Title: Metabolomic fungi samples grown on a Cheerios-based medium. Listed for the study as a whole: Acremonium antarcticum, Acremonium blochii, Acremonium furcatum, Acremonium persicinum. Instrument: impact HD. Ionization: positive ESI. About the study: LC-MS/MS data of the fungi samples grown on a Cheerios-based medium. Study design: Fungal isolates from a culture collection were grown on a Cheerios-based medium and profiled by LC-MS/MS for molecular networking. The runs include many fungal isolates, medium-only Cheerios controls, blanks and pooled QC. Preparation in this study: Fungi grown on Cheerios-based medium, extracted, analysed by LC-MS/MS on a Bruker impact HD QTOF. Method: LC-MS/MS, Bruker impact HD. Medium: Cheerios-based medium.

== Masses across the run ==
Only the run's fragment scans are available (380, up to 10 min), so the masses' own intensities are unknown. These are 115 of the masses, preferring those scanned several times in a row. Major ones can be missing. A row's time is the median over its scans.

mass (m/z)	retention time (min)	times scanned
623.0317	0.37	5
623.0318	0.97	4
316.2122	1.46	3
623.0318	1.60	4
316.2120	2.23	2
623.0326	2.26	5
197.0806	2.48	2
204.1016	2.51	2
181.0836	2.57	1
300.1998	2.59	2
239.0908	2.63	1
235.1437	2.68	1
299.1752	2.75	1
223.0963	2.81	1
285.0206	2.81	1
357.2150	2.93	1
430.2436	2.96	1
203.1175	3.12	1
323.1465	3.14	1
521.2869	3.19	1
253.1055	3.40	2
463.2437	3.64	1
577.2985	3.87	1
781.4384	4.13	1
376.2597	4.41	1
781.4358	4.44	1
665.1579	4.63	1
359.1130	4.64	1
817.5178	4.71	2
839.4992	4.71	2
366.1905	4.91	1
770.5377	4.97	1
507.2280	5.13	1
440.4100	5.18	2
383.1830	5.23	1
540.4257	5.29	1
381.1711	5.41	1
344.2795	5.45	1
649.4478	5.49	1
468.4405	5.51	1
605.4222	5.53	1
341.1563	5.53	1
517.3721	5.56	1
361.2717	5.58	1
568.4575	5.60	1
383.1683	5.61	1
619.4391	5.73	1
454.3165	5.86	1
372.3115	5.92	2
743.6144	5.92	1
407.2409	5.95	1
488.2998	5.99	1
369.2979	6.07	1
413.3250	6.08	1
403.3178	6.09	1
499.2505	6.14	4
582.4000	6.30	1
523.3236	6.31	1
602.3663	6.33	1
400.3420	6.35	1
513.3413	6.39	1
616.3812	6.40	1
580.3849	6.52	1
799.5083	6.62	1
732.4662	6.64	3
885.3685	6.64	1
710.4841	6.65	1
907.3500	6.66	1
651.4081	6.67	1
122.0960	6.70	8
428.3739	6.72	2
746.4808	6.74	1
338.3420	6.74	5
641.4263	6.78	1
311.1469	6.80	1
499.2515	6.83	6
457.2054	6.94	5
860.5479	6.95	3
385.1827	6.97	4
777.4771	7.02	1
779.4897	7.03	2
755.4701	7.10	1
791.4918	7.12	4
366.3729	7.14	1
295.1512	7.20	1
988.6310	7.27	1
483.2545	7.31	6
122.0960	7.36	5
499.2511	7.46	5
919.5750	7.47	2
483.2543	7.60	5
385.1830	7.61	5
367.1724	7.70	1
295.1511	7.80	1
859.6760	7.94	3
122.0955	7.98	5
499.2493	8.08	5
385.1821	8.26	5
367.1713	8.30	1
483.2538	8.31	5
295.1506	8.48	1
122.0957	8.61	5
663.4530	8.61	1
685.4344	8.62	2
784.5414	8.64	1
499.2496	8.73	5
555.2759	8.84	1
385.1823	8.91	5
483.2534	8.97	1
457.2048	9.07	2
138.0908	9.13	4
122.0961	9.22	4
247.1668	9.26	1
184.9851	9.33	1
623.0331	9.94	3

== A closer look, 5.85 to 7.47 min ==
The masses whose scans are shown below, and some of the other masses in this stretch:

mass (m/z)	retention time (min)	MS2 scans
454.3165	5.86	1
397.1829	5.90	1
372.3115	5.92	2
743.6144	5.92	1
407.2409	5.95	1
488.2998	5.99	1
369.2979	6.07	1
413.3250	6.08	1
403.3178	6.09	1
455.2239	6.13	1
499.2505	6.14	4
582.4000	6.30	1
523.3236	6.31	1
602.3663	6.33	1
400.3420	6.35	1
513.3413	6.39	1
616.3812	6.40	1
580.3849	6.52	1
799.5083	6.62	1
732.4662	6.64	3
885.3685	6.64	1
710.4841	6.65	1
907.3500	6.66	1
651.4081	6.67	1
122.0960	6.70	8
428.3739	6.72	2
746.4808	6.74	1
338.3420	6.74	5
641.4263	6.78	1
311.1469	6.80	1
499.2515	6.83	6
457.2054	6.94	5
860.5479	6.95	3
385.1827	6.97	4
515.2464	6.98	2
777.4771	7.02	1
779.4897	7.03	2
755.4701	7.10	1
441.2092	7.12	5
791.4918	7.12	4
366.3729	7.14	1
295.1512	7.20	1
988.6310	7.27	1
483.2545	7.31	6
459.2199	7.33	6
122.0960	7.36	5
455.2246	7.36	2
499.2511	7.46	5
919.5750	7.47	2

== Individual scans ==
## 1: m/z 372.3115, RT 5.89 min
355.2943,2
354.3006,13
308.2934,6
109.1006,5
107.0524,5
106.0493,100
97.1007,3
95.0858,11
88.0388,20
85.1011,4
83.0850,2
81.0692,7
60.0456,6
[M+H]+, C21H41NO4, C(CCCCCCCCCCCCCC)CCC(=O)NC(CO)C(=O)O, Ser-C18:0 [level 2] Chain, branch and double-bond positions are not determined.
Peak assignments:
  81.0692: C6H9+
  83.0850: C6H11+
  85.1011: C6H13+
  88.0388: C3H6NO2+
  95.0858: C7H11+
  97.1007: C7H13+
  106.0493: C3H8NO3+
  109.1006: C8H13+
  308.2934: C20H38NO+ loss of CH2O2 + H2O
  354.3006: C21H40NO3+ loss of H2O

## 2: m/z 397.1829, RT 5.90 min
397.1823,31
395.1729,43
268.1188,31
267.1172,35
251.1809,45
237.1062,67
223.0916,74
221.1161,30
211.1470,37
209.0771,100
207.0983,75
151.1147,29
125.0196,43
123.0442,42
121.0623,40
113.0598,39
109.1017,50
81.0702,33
By mass alone: 109.1017 C8H13+, 81.0702 C6H9+.

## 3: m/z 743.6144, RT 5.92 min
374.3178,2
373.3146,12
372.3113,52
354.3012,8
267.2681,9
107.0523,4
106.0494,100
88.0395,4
Comes out with scan 1, and the two masses fit one molecule, C21H41NO4, as [M+H]+ there and [2M+H]+ here. [2M+H]+ of C21H41NO4; a weak lead is Ser-C18:0, CCCCCCCCCCCCCCCCCC(=O)NC(CO)C(=O)O or something close to it. This ion alone may not settle the call. (p = 0.55).
Peak assignments:
  88.0395: C3H6NO2+
  106.0494: C3H8NO3+
  267.2681: C18H35O+
  354.3012: C21H40NO3+
  372.3113: C21H42NO4+

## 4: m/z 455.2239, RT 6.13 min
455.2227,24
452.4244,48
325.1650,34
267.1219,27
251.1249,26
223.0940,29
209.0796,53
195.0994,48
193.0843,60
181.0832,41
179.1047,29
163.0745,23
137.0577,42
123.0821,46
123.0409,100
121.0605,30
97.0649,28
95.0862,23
By mass alone: 95.0862 C7H11+.

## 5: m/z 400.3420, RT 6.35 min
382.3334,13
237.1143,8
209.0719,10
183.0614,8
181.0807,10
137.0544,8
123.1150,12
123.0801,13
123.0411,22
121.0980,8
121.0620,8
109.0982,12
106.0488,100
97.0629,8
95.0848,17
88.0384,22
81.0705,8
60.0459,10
Ion formula C23H46NO4+; adduct and structure open. A better scan would help confirm this. (p = 0.96).
Peak assignments:
  81.0705: C6H9+
  88.0384: C3H6NO2+
  95.0848: C7H11+
  106.0488: C3H8NO3+
  123.0801: C8H11O+
  382.3334: C23H44NO3+ loss of H2O

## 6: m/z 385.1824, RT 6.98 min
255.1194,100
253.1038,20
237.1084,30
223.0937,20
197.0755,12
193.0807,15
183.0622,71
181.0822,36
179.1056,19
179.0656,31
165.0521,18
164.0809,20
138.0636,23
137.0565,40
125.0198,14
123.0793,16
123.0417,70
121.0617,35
Best ion formula, uncertain: C17H30NaO8+. (p = 0.60).
Peak assignments:
  121.0617: C6H10NaO+
  123.0793: C8H11O+
  125.0198: C4H6NaO3+
  165.0521: C7H10NaO3+
  179.1056: C11H15O2+
  183.0622: C7H12NaO4+
  223.0937: C10H16NaO4+
  253.1038: C11H18NaO5+

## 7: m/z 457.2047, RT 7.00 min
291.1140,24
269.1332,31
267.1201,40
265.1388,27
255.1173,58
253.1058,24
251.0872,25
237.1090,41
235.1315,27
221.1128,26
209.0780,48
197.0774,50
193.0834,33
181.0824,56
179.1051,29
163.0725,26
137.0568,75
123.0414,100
Likely formula C20H34O10 ([M+Na]+, ion C20H34NaO10+). A better scan would help confirm this. (p = 0.80).
Peak assignments:
  163.0725: C8H12NaO2+
  221.1128: C11H18NaO3+
  251.0872: C11H16NaO5+
  265.1388: C13H22NaO4+
  269.1332: C12H22NaO5+

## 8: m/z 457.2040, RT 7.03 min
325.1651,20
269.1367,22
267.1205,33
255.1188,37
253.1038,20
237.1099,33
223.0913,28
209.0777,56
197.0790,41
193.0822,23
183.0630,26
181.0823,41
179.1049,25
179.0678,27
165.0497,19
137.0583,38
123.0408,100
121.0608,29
Likely formula C20H34O10 ([M+Na]+, ion C20H34NaO10+). A better scan would help confirm this. (p = 0.80).
Peak assignments:
  121.0608: C6H10NaO+
  183.0630: C7H12NaO4+
  253.1038: C11H18NaO5+
  325.1651: C17H25O6+

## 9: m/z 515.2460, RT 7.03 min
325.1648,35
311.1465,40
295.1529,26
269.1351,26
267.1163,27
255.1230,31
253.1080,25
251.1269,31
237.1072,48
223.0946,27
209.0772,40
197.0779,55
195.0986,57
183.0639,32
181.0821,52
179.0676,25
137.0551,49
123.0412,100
Best ion formula, uncertain: C21H35N6O9+. The call may need more than this one scan. (p = 0.73).
Peak assignments:
  183.0639: C9H11O4+

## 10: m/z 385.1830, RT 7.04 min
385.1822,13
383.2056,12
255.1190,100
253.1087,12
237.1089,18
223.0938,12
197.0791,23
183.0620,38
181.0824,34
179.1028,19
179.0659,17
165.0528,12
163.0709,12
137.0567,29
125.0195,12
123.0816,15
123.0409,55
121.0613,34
Best ion formula, uncertain: C17H30NaO8+. (p = 0.60).
Peak assignments:
  121.0613: C6H10NaO+
  125.0195: C4H6NaO3+
  179.1028: C9H16NaO2+
  183.0620: C7H12NaO4+
  223.0938: C10H16NaO4+
  385.1822: precursor

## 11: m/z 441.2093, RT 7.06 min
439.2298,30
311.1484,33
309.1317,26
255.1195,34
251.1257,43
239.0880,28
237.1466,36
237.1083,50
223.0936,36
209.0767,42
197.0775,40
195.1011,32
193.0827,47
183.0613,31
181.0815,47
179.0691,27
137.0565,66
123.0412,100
Likely formula C20H34O9 ([M+Na]+, ion C20H34NaO9+). A better scan would help confirm this. (p = 0.80).
Peak assignments:
  183.0613: C7H12NaO4+
  223.0936: C10H16NaO4+
  239.0880: C10H16NaO5+
  309.1317: C14H22NaO6+
  311.1484: C16H23O6+

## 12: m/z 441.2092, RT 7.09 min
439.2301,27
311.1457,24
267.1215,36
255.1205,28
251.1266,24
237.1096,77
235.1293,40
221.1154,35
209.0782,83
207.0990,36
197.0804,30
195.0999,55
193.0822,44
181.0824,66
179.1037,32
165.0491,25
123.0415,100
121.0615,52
Likely formula C20H34O9 ([M+Na]+, ion C20H34NaO9+). A better scan would help confirm this. (p = 0.77).
Peak assignments:
  121.0615: C6H10NaO+
  179.1037: C9H16NaO2+
  207.0990: C10H16NaO3+
  235.1293: C12H20NaO3+

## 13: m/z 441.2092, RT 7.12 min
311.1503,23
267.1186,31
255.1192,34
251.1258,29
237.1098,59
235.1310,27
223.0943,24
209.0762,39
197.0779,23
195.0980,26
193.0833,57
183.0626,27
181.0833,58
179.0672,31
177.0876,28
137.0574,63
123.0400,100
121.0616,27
Likely formula C20H34O9 ([M+Na]+, ion C20H34NaO9+). A better scan would help confirm this. (p = 0.81).
Peak assignments:
  121.0616: C6H10NaO+
  177.0876: C9H14NaO2+
  183.0626: C7H12NaO4+
  267.1186: C12H20NaO5+
  311.1503: C16H23O6+

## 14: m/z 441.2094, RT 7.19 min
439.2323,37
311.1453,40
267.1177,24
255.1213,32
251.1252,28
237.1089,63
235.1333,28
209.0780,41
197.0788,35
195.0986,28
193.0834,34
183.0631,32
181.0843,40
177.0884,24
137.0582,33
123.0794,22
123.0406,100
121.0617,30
Likely formula C20H34O9 ([M+Na]+, ion C20H34NaO9+). A better scan would help confirm this. (p = 0.81).
Peak assignments:
  121.0617: C6H10NaO+
  123.0794: C8H11O+
  177.0884: C9H14NaO2+
  183.0631: C7H12NaO4+
  235.1333: C14H19O3+
  267.1177: C12H20NaO5+
  311.1453: C14H24NaO6+

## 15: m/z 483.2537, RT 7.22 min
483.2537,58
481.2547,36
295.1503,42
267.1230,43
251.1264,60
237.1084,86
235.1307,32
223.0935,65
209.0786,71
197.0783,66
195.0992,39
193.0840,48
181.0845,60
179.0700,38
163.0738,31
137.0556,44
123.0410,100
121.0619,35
Best ion formula, uncertain: C23H40NaO9+. A better scan would help confirm this. (p = 0.63).
Peak assignments:
  121.0619: C6H10NaO+
  223.0935: C10H16NaO4+
  267.1230: C14H19O5+
  295.1503: C14H24NaO5+
  483.2537: precursor

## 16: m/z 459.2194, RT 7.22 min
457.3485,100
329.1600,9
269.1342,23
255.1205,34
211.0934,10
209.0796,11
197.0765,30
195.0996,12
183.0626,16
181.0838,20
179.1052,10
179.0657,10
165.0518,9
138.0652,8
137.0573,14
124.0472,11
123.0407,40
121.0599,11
Probably not a sample metabolite as such: magnesium adduct ion, MgC16H38N3O8Cl+. (p = 0.85)

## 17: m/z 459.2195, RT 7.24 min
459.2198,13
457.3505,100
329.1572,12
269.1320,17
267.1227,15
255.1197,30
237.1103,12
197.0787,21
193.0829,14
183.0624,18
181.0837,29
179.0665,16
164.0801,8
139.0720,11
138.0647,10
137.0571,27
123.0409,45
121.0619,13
Best ion formula, uncertain: C20H36NaO10+. This ion alone may not settle the call. (p = 0.78).
Peak assignments:
  121.0619: C6H10NaO+
  139.0720: C6H12NaO2+
  183.0624: C7H12NaO4+
  459.2198: precursor

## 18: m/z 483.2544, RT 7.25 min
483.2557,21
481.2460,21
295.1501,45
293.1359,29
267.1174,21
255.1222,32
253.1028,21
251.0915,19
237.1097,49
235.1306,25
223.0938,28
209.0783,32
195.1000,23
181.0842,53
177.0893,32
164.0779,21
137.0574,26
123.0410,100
Best ion formula, uncertain: C23H40NaO9+. A better scan would help confirm this. (p = 0.59).
Peak assignments:
  223.0938: C10H16NaO4+
  251.0915: C13H15O5+
  253.1028: C11H18NaO5+
  267.1174: C12H20NaO5+
  293.1359: C14H22NaO5+
  295.1501: C14H24NaO5+
  483.2557: precursor

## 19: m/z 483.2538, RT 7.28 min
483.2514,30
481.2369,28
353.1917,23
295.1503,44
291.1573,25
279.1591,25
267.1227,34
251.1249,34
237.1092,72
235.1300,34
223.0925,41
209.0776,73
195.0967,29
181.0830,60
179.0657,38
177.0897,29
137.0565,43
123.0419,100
Best ion formula, uncertain: C23H40NaO9+. A better scan would help confirm this. (p = 0.57).
Peak assignments:
  177.0897: C11H13O2+
  223.0925: C10H16NaO4+
  235.1300: C12H20NaO3+
  251.1249: C12H20NaO4+
  267.1227: C14H19O5+
  279.1591: C16H23O4+
  291.1573: C15H24NaO4+
  295.1503: C14H24NaO5+
  353.1917: C17H30NaO6+
  483.2514: precursor

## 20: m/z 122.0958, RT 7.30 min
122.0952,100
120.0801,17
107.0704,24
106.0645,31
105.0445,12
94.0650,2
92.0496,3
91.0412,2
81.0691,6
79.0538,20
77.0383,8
Likely formula C8H11N ([M+H]+, ion C8H12N+). (p = 0.89).
Peak assignments:
  77.0383: C6H5+ loss of C2H7N
  79.0538: C6H7+ loss of C2H5N
  81.0691: C6H9+ loss of C2H3N
  92.0496: C6H6N+ loss of C2H6
  94.0650: C6H8N+ loss of C2H4
  106.0645: C7H8N+ loss of CH4
  122.0952: precursor
Chance of each structure for C8H11N [M+H]+:
  2,4,6-Trimethylpyridine, Cc1cc(C)nc(C)c1, p=0.21
  3,5-Xylidine, Cc1cc(C)cc(N)c1, p=0.04
  2,3-Xylidine, Cc1cccc(N)c1C, p=0.03
  2,4-Dimethylaniline, Cc1ccc(N)c(C)c1, p=0.03
  none of these, p=0.69

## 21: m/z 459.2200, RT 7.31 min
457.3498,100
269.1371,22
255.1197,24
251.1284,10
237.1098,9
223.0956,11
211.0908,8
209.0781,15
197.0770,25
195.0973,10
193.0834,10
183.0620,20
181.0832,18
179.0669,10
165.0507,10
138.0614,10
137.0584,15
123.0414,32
Probably not a sample metabolite as such: magnesium adduct ion, MgC16H38N3O8Cl+. (p = 0.85)

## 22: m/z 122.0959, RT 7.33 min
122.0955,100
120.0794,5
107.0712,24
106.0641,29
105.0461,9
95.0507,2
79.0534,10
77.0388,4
Likely formula C8H11N ([M+H]+, ion C8H12N+). (p = 0.89).
Peak assignments:
  77.0388: C6H5+ loss of C2H7N
  79.0534: C6H7+ loss of C2H5N
  106.0641: C7H8N+ loss of CH4
  122.0955: precursor
Chance of each structure for C8H11N [M+H]+:
  2,4,6-Trimethylpyridine, Cc1cc(C)nc(C)c1, p=0.21
  3,5-Xylidine, Cc1cc(C)cc(N)c1, p=0.04
  2,3-Xylidine, Cc1cccc(N)c1C, p=0.03
  2,4-Dimethylaniline, Cc1ccc(N)c(C)c1, p=0.03
  none of these, p=0.69

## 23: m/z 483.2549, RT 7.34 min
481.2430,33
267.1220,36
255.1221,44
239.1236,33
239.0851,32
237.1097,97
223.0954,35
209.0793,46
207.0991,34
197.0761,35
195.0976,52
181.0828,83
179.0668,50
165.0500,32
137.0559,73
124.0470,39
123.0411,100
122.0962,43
Best ion formula, uncertain: C23H40NaO9+. A better scan would help confirm this. (p = 0.61).
Peak assignments:
  207.0991: C10H16NaO3+
  239.1236: C11H20NaO4+
  267.1220: C14H19O5+

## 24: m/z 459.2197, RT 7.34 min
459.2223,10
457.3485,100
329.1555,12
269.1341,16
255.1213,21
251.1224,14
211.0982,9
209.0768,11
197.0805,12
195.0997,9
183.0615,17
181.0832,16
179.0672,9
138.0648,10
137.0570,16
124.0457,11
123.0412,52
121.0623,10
Probably not a sample metabolite as such: magnesium adduct ion, MgC16H38N3O8Cl+. (p = 0.85)

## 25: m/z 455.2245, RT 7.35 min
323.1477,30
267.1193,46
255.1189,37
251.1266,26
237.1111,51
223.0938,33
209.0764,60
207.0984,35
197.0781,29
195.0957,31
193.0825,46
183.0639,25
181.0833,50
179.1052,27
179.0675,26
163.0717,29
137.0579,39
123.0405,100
Best ion formula, uncertain: C21H36NaO9+. A better scan would help confirm this. (p = 0.77).
Peak assignments:
  163.0717: C8H12NaO2+
  207.0984: C10H16NaO3+
  223.0938: C10H16NaO4+
  267.1193: C12H20NaO5+
  323.1477: C15H24NaO6+

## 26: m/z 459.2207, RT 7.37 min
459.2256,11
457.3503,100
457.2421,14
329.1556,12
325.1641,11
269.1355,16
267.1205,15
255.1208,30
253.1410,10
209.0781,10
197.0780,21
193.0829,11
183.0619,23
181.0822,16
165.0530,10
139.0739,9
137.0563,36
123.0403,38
Probably not a sample metabolite as such: magnesium adduct ion, MgC16H38N3O8Cl+. (p = 0.85)

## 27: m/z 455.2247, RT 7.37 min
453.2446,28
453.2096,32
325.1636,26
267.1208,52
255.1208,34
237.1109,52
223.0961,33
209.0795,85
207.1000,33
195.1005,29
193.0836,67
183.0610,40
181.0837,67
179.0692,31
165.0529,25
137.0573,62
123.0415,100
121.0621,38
Likely formula C21H36O9 ([M+Na]+, ion C21H36NaO9+). A better scan would help confirm this. (p = 0.72).
Peak assignments:
  121.0621: C6H10NaO+
  183.0610: C7H12NaO4+
  223.0961: C12H15O4+

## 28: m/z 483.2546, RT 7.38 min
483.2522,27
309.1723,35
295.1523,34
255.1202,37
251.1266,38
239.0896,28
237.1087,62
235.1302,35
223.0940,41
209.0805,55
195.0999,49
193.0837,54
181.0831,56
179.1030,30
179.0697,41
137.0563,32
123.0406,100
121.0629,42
Unassigned.

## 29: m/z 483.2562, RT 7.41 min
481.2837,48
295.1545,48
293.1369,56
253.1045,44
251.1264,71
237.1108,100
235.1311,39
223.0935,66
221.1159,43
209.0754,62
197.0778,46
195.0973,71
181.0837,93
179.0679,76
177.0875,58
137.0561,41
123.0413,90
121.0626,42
Best ion formula, uncertain: C23H40NaO9+. A better scan would help confirm this. (p = 0.57).
Peak assignments:
  121.0626: C6H10NaO+
  177.0875: C9H14NaO2+
  223.0935: C10H16NaO4+
  293.1369: C14H22NaO5+
  295.1545: C16H23O5+

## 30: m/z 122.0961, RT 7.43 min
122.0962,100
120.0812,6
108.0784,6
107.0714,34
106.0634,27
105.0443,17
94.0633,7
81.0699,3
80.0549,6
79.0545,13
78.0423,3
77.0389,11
Best ion formula, uncertain: C8H12N+. A better scan would help confirm this.

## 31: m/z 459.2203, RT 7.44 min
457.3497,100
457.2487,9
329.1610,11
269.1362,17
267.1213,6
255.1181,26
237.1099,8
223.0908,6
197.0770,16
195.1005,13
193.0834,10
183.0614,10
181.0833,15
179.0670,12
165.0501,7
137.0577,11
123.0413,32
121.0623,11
Probably not a sample metabolite as such: magnesium adduct ion, MgC16H38N3O8Cl+. (p = 0.85)

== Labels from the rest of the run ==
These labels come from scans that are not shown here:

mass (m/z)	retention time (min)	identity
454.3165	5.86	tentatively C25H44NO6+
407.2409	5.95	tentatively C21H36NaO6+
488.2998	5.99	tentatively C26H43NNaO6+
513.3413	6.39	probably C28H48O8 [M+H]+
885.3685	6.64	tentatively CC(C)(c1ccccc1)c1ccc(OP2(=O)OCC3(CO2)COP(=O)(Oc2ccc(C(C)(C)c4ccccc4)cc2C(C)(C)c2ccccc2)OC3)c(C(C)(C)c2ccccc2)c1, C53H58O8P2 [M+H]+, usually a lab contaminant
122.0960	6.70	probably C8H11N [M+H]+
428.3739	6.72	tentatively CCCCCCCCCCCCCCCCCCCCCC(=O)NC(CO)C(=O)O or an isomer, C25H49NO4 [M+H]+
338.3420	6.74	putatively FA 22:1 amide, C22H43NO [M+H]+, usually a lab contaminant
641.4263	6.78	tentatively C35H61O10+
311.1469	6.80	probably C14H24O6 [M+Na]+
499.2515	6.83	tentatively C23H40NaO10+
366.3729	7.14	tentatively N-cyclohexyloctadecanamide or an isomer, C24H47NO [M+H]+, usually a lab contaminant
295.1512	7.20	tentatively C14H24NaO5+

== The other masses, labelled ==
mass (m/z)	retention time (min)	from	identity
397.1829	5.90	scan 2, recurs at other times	unassigned (perhaps background, or a peak's tail)
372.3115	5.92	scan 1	putatively Ser-C18:0 or an isomer, C21H41NO4 [M+H]+
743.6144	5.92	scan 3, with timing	probably [2M+H]+ of the molecule that gives 372.3115 (putatively Ser-C18:0 or an isomer)
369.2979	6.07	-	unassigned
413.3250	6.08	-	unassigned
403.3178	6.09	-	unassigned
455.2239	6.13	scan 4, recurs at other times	unassigned (perhaps background, or a peak's tail)
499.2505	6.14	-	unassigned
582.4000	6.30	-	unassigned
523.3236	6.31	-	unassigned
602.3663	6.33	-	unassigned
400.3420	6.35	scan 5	probably C23H46NO4+
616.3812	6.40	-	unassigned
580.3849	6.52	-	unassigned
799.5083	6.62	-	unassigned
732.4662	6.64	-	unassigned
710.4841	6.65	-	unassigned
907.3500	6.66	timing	probably [M+Na]+ of the molecule that gives 885.3685 (C53H58O8P2), usually a lab contaminant
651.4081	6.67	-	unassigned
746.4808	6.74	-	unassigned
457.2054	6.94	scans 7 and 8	probably C20H34O10 [M+Na]+
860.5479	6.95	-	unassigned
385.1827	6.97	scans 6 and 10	tentatively C17H30NaO8+
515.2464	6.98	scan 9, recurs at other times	tentatively C21H35N6O9+ (perhaps background, or a peak's tail)
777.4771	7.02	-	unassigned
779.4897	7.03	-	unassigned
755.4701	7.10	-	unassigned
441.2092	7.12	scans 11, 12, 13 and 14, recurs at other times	probably C20H34O9 [M+Na]+ (perhaps background, or a peak's tail)
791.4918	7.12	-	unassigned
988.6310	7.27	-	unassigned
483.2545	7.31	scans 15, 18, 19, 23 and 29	tentatively C23H40NaO9+
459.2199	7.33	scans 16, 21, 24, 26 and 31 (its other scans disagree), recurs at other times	probably a magnesium adduct ion (perhaps background, or a peak's tail)
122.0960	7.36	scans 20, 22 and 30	probably C8H11N [M+H]+
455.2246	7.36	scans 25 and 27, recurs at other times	probably C21H36O9 [M+Na]+ (perhaps background, or a peak's tail)
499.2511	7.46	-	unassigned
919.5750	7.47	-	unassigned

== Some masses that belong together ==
- At 5.92 min, 2 masses probably come from one molecule, putatively Ser-C18:0 or an isomer (C21H41NO4): 372.3115 [M+H]+ and 743.6144 [2M+H]+.
- At 6.64 min, 2 masses probably come from one molecule, tentatively CC(C)(c1ccccc1)c1ccc(OP2(=O)OCC3(CO2)COP(=O)(Oc2ccc(C(C)(C)c4ccccc4)cc2C(C)(C)c2ccccc2)OC3)c(C(C)(C)c2ccccc2)c1 (C53H58O8P2), usually a lab contaminant: 885.3685 [M+H]+ and 907.3500 [M+Na]+.